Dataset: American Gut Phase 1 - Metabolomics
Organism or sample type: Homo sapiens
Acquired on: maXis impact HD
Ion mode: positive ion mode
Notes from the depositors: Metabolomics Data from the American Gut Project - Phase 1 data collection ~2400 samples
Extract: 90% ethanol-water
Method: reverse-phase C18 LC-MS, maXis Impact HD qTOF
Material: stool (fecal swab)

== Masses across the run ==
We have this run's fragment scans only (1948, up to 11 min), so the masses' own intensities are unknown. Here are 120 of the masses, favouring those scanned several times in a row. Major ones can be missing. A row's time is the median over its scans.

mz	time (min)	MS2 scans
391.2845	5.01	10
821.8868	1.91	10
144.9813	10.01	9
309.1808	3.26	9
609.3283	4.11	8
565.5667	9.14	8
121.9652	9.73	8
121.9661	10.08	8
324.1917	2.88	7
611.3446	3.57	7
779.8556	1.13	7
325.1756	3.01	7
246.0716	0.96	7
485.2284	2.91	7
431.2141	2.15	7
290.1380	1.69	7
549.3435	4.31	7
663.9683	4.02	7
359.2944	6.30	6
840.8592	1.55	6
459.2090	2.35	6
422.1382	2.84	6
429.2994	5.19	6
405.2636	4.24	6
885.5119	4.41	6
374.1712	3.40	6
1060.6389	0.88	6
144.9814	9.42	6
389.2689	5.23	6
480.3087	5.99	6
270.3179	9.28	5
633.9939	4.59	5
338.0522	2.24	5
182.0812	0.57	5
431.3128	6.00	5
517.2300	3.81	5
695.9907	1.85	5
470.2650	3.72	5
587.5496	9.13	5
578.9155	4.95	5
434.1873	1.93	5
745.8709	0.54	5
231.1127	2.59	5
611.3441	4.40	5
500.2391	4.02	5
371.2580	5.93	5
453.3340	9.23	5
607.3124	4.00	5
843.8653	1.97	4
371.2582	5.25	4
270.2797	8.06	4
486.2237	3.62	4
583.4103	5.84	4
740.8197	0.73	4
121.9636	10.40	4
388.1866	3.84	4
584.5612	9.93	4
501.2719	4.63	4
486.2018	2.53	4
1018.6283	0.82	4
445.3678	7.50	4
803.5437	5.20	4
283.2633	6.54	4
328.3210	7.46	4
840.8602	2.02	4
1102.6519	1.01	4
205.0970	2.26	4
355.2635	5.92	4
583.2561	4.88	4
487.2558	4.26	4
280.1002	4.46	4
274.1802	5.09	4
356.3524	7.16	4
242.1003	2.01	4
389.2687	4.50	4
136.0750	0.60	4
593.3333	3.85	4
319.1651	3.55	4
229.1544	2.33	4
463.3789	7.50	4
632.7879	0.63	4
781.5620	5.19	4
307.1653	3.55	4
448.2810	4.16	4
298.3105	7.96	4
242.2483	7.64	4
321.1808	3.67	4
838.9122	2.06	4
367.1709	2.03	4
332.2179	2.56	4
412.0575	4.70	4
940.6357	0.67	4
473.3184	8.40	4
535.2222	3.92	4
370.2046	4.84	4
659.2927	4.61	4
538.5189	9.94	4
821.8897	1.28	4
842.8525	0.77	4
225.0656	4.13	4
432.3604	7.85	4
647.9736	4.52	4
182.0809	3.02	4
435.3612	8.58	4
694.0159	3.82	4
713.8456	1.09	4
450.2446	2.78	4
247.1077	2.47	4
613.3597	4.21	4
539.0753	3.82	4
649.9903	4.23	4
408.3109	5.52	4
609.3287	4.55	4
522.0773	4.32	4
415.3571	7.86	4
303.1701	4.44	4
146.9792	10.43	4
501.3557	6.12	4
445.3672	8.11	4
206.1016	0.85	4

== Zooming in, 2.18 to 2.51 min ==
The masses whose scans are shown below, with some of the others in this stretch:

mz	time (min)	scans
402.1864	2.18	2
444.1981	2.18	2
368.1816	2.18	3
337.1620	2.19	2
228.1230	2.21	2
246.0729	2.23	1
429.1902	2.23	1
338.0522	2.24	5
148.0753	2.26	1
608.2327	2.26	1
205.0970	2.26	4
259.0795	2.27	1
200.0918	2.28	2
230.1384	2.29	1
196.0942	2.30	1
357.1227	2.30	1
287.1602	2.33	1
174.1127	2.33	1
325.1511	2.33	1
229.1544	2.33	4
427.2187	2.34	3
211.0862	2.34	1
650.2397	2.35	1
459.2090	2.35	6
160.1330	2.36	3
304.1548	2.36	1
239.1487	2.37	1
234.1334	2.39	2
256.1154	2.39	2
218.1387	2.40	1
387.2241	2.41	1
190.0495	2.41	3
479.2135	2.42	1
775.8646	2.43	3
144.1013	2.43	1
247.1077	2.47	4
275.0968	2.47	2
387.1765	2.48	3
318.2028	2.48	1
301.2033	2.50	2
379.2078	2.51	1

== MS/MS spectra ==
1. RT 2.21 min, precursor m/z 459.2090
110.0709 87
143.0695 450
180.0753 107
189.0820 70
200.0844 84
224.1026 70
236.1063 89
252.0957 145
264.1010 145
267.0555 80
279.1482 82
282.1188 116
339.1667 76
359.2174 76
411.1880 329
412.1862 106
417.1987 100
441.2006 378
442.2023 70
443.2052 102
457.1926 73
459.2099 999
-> Precursor loses C2H2O to 417.1987. Small ions: 110.0709 C5H8N3+. No formula scored well. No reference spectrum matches.

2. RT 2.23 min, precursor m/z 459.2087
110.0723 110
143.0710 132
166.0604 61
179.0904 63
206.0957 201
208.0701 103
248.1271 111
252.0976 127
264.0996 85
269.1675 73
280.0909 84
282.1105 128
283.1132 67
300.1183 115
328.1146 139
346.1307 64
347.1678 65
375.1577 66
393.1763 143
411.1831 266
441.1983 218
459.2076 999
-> Precursor loses H2O to 441.1983. No formula scored well. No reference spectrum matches.

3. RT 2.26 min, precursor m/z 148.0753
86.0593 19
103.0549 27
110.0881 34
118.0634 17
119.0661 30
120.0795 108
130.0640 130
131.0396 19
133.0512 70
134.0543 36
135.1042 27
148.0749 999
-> Best ion formula, uncertain: C9H10NO+. May be an in-source fragment. Confidence 0.65.
Peak assignments:
- 103.0549: C8H7+
- 120.0795: C8H10N+
- 130.0640: C9H8N+
- 133.0512: C8H7NO+•
- 148.0749: C9H10NO+ (precursor)

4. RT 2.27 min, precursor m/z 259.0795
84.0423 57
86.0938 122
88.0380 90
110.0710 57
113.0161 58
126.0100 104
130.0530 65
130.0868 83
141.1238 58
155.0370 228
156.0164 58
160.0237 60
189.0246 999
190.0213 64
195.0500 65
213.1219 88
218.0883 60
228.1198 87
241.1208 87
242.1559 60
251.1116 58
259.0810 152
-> Best ion formula, uncertain: C8H15N6S2+.

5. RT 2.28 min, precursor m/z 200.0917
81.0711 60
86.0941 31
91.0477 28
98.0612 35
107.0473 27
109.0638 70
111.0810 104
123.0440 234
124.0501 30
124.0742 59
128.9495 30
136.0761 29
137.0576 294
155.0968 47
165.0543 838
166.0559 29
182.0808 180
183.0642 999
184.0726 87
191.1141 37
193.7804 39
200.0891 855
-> Precursor loses NH3 to 183.0642, H2O to 182.0808, H2O + NH3 to 165.0543. Formula candidates: C9H14NO4+ 0.96. Assuming C9H14NO4+: peaks explained: 183.0642 C9H11O4+, 182.0808 C9H12NO3+, 165.0543 C9H9O3+, 123.0440 C7H7O2+, 111.0810 C7H11O+, 109.0638 C7H9O+. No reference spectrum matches.

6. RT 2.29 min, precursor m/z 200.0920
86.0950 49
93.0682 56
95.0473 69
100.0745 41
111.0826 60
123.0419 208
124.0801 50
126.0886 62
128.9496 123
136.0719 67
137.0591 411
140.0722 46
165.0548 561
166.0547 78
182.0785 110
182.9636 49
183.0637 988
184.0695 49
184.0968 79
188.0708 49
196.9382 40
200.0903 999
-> Best ion formula, uncertain: C9H14NO4+. A better scan would help confirm this. Confidence 0.90.
Peak assignments:
- 100.0745: C5H10NO+
- 137.0591: C8H9O2+
- 165.0548: C9H9O3+
- 183.0637: C9H11O4+
- 200.0903: C9H14NO4+ (precursor)

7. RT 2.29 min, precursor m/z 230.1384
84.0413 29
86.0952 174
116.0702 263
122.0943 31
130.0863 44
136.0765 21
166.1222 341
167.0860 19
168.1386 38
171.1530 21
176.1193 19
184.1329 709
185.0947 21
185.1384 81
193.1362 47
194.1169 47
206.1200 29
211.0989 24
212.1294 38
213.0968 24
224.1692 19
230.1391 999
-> C11H20NO4+; most likely C11H19NO4 as [M+H]+. No structure assigned. Confidence 0.92. Likely class: Carboxylic acids and derivatives. A better scan would help confirm this.
Peak assignments:
- 116.0702: C5H10NO2+
- 130.0863: C6H12NO2+
- 166.1222: C10H16NO+
- 168.1386: C10H18NO+
- 184.1329: C10H18NO2+
- 194.1169: C11H16NO2+
- 230.1391: C11H20NO4+ (precursor)

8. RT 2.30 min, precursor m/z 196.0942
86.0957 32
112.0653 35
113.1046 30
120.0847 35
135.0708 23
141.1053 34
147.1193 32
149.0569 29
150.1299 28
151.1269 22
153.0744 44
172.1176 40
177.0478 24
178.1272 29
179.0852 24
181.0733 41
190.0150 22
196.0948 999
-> Best ion formula, uncertain: C8H15NNaO3+. This ion alone may not settle the call.

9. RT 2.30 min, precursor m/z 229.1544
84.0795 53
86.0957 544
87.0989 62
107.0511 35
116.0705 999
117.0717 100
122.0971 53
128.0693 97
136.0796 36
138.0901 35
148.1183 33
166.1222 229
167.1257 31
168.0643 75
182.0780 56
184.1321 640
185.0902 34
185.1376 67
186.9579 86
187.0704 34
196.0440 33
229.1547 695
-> C11H21N2O3+; most likely C11H20N2O3 as [M+H]+. No structure assigned. Confidence 0.88. Likely class: Carboxylic acids and derivatives.
Peak assignments:
- 86.0957: C5H12N+
- 116.0705: C5H10NO2+
- 122.0971: C8H12N+
- 128.0693: C6H10NO2+
- 166.1222: C10H16NO+
- 184.1321: C10H18NO2+
- 229.1547: C11H21N2O3+ (precursor)

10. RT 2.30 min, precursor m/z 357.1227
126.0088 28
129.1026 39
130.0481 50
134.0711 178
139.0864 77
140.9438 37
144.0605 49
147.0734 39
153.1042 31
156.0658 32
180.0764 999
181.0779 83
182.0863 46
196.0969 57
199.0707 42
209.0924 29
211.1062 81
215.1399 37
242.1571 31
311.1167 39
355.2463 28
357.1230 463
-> Small ions: 139.0864 C7H11N2O+. Formula candidates: C14H21N4O5S+ 0.24. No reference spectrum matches.

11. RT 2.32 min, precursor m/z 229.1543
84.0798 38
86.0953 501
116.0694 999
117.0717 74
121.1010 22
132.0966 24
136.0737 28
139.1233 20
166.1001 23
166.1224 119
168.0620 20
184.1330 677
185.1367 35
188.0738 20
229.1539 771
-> C11H21N2O3+; most likely C11H20N2O3 as [M+H]+. No structure assigned. Confidence 0.88. Likely class: Carboxylic acids and derivatives. A better scan would help confirm this.
Peak assignments:
- 86.0953: C5H12N+
- 116.0694: C5H10NO2+
- 166.1224: C10H16NO+
- 184.1330: C10H18NO2+
- 229.1539: C11H21N2O3+ (precursor)
Ranked candidates for C11H20N2O3 [M+H]+:
- H-Ile-Pro-OH, CCC(C)C(N)C(=O)N1CCCC1C(=O)O: 13%
- Leucylproline, CC(C)CC(N)C(=O)N1CCCC1C(=O)O: 8%
- something else: 79%

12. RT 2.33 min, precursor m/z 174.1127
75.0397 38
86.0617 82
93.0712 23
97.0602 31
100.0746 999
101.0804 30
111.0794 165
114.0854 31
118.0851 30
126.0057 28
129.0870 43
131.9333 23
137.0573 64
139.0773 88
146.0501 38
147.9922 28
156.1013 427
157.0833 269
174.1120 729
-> C8H16NO3+; most likely C8H15NO3 as [M+H]+. No structure assigned. Confidence 0.98.
Peak assignments:
- 100.0746: C5H10NO+
- 111.0794: C7H11O+
- 156.1013: C8H14NO2+
- 174.1120: C8H16NO3+ (precursor)

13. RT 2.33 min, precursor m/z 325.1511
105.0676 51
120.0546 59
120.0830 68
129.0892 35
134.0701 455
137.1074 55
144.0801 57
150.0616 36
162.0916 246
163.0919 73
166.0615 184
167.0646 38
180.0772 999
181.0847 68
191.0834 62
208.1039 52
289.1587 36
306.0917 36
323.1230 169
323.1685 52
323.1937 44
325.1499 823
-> Small ions: 144.0801 C10H10N+, 137.1074 C8H13N2+, 120.0546 C6H6N3+. No formula scored well. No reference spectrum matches.

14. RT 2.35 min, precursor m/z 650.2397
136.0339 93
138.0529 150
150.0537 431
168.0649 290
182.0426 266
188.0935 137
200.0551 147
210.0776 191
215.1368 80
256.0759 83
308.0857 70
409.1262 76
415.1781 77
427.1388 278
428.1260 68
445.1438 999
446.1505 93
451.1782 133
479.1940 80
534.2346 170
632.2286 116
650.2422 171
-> Best ion formula, uncertain: C26H40N3O16+. Confidence 0.63.
Peak assignments:
- 150.0537: C8H8NO2+
- 168.0649: C8H10NO3+
- 188.0935: C11H12N2O+•
- 200.0551: C8H10NO5+
- 210.0776: C13H10N2O+•
- 308.0857: C13H14N3O6+
- 409.1262: C23H21O7+
- 445.1438: C18H25N2O11+
- 446.1505: C15H28NO14+
- 632.2286: C26H38N3O15+
- 650.2422: C26H40N3O16+ (precursor)

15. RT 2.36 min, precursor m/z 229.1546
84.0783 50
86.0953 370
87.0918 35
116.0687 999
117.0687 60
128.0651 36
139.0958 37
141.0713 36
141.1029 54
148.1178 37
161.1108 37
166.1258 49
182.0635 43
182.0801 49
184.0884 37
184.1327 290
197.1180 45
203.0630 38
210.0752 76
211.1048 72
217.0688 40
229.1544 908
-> C11H21N2O3+; most likely C11H20N2O3 as [M+H]+. No structure assigned.

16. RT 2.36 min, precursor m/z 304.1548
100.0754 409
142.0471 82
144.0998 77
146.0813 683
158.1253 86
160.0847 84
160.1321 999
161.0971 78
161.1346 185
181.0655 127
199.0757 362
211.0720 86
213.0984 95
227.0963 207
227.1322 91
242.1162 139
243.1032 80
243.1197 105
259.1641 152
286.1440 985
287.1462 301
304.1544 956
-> Best ion formula, uncertain: C17H22NO4+. Confidence 0.86.
Peak assignments:
- 100.0754: C5H10NO+
- 146.0813: C6H12NO3+
- 199.0757: C13H11O2+
- 242.1162: C15H16NO2+
- 286.1440: C17H20NO3+
- 304.1544: C17H22NO4+ (precursor)
Ranked candidates for C17H21NO4 [M+H]+:
- Hydromorphinol, CN1CCC23c4c5ccc(O)c4OC2C(O)CCC3(O)C1C5: 17%
- nor-6-Oxycodol, COc1ccc2c3c1OC1C(O)CCC4(O)C(C2)NCCC314: 6%
- COc1ccc2c(c1O)C13CCNC(C2)C1(O)CCC(=O)C3: 3%
- something else: 74%

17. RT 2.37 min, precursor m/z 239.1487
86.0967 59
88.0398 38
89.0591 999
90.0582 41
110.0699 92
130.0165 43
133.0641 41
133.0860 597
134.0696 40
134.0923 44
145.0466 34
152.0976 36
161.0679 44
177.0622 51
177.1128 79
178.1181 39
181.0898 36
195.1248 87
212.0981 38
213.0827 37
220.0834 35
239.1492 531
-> [M+H]+ of C10H22O6; best candidate, uncertain: pentaethylene glycol, OCCOCCOCCOCCOCCO. Confidence 0.52.
Peak assignments:
- 89.0591: C4H9O2+
- 133.0860: C6H13O3+
- 239.1492: C10H23O6+ (precursor)
Ranked candidates for C10H22O6 [M+H]+:
- pentaethylene glycol, OCCOCCOCCOCCOCCO: 52%
- something else: 48%

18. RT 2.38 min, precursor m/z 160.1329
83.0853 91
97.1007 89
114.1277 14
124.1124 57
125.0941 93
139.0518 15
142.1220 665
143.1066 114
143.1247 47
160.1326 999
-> Neutral formula C8H17NO2 ([M+H]+); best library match Pregabalin, SMILES CC(C)CC(CN)CC(=O)O. Compound class: Carboxylic acids and derivatives.
Peak assignments:
- 83.0853: C6H11+
- 97.1007: C7H13+
- 124.1124: C8H14N+
- 142.1220: C8H16NO+
- 143.1066: C8H15O2+
- 160.1326: C8H18NO2+ (precursor)

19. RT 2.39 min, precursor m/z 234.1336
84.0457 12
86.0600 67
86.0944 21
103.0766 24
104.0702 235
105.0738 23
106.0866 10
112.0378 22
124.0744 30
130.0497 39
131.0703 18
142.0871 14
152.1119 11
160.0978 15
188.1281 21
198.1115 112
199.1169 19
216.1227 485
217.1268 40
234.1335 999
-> Tentatively Hopantenic acid, CC(C)(CO)C(O)C(=O)NCCCC(=O)O or a related isomer (C10H19NO5, [M+H]+). Confidence 0.63.
Peak assignments:
- 86.0600: C4H8NO+
- 104.0702: C4H10NO2+
- 124.0744: C7H10NO+
- 130.0497: C5H8NO3+
- 188.1281: C9H18NO3+
- 198.1115: C10H16NO3+
- 216.1227: C10H18NO4+
- 234.1335: C10H20NO5+ (precursor)
Ranked candidates for C10H19NO5 [M+H]+:
- Hopantenic acid, CC(C)(CO)C(O)C(=O)NCCCC(=O)O: 34%
- CC(CNC(=O)C(O)C(C)(C)CO)C(=O)O: 29%
- CC(CC(=O)O)NC(=O)C(O)C(C)(C)CO: 3%
- something else: 34%

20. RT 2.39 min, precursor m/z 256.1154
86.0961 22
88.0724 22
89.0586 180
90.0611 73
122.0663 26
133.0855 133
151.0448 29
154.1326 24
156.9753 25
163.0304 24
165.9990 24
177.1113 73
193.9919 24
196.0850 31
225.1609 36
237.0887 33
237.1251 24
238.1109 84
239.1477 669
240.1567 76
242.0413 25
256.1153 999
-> Comes out with scan 19, and together they fit one molecule, C10H19NO5, as [M+H]+ there and [M+Na]+ here. So this ion is probably C10H19NNaO5+.

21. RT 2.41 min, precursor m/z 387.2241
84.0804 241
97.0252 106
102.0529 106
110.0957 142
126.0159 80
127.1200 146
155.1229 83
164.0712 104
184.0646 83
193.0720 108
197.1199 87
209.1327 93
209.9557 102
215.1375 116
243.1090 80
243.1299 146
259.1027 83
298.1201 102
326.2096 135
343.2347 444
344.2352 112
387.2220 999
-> Precursor loses CO2 to 343.2347. Small ions: 110.0957 C7H12N+, 84.0804 C5H10N+. No formula scored well. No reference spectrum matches.

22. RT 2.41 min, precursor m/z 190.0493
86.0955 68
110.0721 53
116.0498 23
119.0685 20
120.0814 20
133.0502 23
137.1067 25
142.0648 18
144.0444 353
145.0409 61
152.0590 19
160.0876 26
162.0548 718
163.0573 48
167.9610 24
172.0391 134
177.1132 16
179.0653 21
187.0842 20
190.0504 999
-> C10H8NO3+; most likely C10H7NO3 as [M+H]+. No structure assigned. A better scan would help confirm this. Confidence 0.92.
Peak assignments:
- 144.0444: C9H6NO+
- 162.0548: C9H8NO2+
- 172.0391: C10H6NO2+
- 190.0504: C10H8NO3+ (precursor)
Ranked candidates for C10H7NO3 [M+H]+:
- Kynurenic acid, O=C(O)c1cc(=O)c2ccccc2[nH]1: 28%
- 8-hydroxy-2-quinolinecarboxylic acid, O=C(O)c1ccc2cccc(O)c2n1: 8%
- something else: 64%

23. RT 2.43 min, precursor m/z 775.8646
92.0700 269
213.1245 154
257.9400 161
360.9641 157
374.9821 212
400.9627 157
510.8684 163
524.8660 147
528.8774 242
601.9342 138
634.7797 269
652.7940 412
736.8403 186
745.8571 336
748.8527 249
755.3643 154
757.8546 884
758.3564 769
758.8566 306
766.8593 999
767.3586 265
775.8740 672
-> Precursor loses H2O to 757.8546, HCN to 748.8527. Small ions: 92.0700 C3H10NO2+. No formula scored well. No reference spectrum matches.

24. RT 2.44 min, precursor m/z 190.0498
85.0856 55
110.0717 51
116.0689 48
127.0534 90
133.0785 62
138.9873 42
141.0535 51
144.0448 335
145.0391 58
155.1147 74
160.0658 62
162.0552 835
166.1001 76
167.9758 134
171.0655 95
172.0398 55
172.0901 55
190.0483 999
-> C10H8NO3+; most likely C10H7NO3 as [M+H]+. No structure assigned. A better scan would help confirm this. Confidence 0.92.
Peak assignments:
- 144.0448: C9H6NO+
- 162.0552: C9H8NO2+
- 172.0398: C10H6NO2+
- 190.0483: C10H8NO3+ (precursor)
Ranked candidates for C10H7NO3 [M+H]+:
- Kynurenic acid, O=C(O)c1cc(=O)c2ccccc2[nH]1: 28%
- 8-hydroxy-2-quinolinecarboxylic acid, O=C(O)c1ccc2cccc(O)c2n1: 8%
- something else: 64%

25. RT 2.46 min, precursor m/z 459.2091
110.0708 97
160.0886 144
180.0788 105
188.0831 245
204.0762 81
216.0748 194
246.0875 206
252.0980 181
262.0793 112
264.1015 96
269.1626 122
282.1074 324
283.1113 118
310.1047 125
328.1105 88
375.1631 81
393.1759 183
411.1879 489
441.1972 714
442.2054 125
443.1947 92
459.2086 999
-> Precursor loses H2O to 441.1972. Small ions: 110.0708 C5H8N3+. No formula scored well. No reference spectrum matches.

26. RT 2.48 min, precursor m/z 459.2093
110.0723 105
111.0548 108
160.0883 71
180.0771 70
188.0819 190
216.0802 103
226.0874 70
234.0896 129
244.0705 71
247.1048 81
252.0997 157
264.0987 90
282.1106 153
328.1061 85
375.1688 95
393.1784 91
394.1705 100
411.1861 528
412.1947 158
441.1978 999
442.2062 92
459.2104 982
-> Precursor loses H2O to 441.1978. Small ions: 111.0548 C5H7N2O+. Formula candidates: C20H27N8O5+ 0.08. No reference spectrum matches.

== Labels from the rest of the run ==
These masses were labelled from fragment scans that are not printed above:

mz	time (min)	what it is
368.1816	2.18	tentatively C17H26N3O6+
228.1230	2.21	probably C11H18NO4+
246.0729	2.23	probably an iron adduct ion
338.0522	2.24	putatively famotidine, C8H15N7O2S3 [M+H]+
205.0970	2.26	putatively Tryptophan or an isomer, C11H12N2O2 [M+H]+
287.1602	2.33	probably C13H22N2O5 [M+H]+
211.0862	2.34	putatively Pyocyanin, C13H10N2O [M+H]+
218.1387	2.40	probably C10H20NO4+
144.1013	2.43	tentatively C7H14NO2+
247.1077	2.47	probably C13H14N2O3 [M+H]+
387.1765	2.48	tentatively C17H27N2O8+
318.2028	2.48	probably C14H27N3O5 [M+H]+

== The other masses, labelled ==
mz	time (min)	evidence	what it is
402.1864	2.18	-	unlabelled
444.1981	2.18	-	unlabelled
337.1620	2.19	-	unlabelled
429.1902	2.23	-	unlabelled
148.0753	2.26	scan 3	tentatively C9H10NO+
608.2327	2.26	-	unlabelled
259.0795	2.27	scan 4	tentatively C8H15N6S2+
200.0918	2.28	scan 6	tentatively C9H14NO4+
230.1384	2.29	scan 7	probably C11H19NO4 [M+H]+
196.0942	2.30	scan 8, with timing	probably [M+Na]+ of the molecule that gives 174.1127 (C8H15NO3)
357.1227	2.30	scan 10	unlabelled
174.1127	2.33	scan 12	probably C8H15NO3 [M+H]+
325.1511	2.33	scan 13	unlabelled
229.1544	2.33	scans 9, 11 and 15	probably C11H20N2O3 [M+H]+
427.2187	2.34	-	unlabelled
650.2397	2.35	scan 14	tentatively C26H40N3O16+
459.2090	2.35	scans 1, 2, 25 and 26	unlabelled
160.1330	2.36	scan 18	putatively Pregabalin, C8H17NO2 [M+H]+
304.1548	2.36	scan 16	tentatively C17H22NO4+
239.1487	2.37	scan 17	tentatively pentaethylene glycol, C10H22O6 [M+H]+, usually a lab contaminant
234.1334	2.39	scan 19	tentatively Hopantenic acid or an isomer, C10H19NO5 [M+H]+
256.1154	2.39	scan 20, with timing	probably [M+Na]+ of the molecule that gives 234.1334 (tentatively Hopantenic acid or an isomer)
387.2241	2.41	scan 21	unlabelled
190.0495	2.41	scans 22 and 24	probably C10H7NO3 [M+H]+
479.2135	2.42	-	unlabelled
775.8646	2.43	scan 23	unlabelled
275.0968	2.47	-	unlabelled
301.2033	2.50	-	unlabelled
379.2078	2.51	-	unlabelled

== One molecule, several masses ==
- At 2.33 min, 2 masses probably come from one molecule, C8H15NO3: 174.1127 [M+H]+ and 196.0942 [M+Na]+.
- At 2.39 min, 2 masses probably come from one molecule, tentatively Hopantenic acid or an isomer (C10H19NO5): 234.1334 [M+H]+ and 256.1154 [M+Na]+.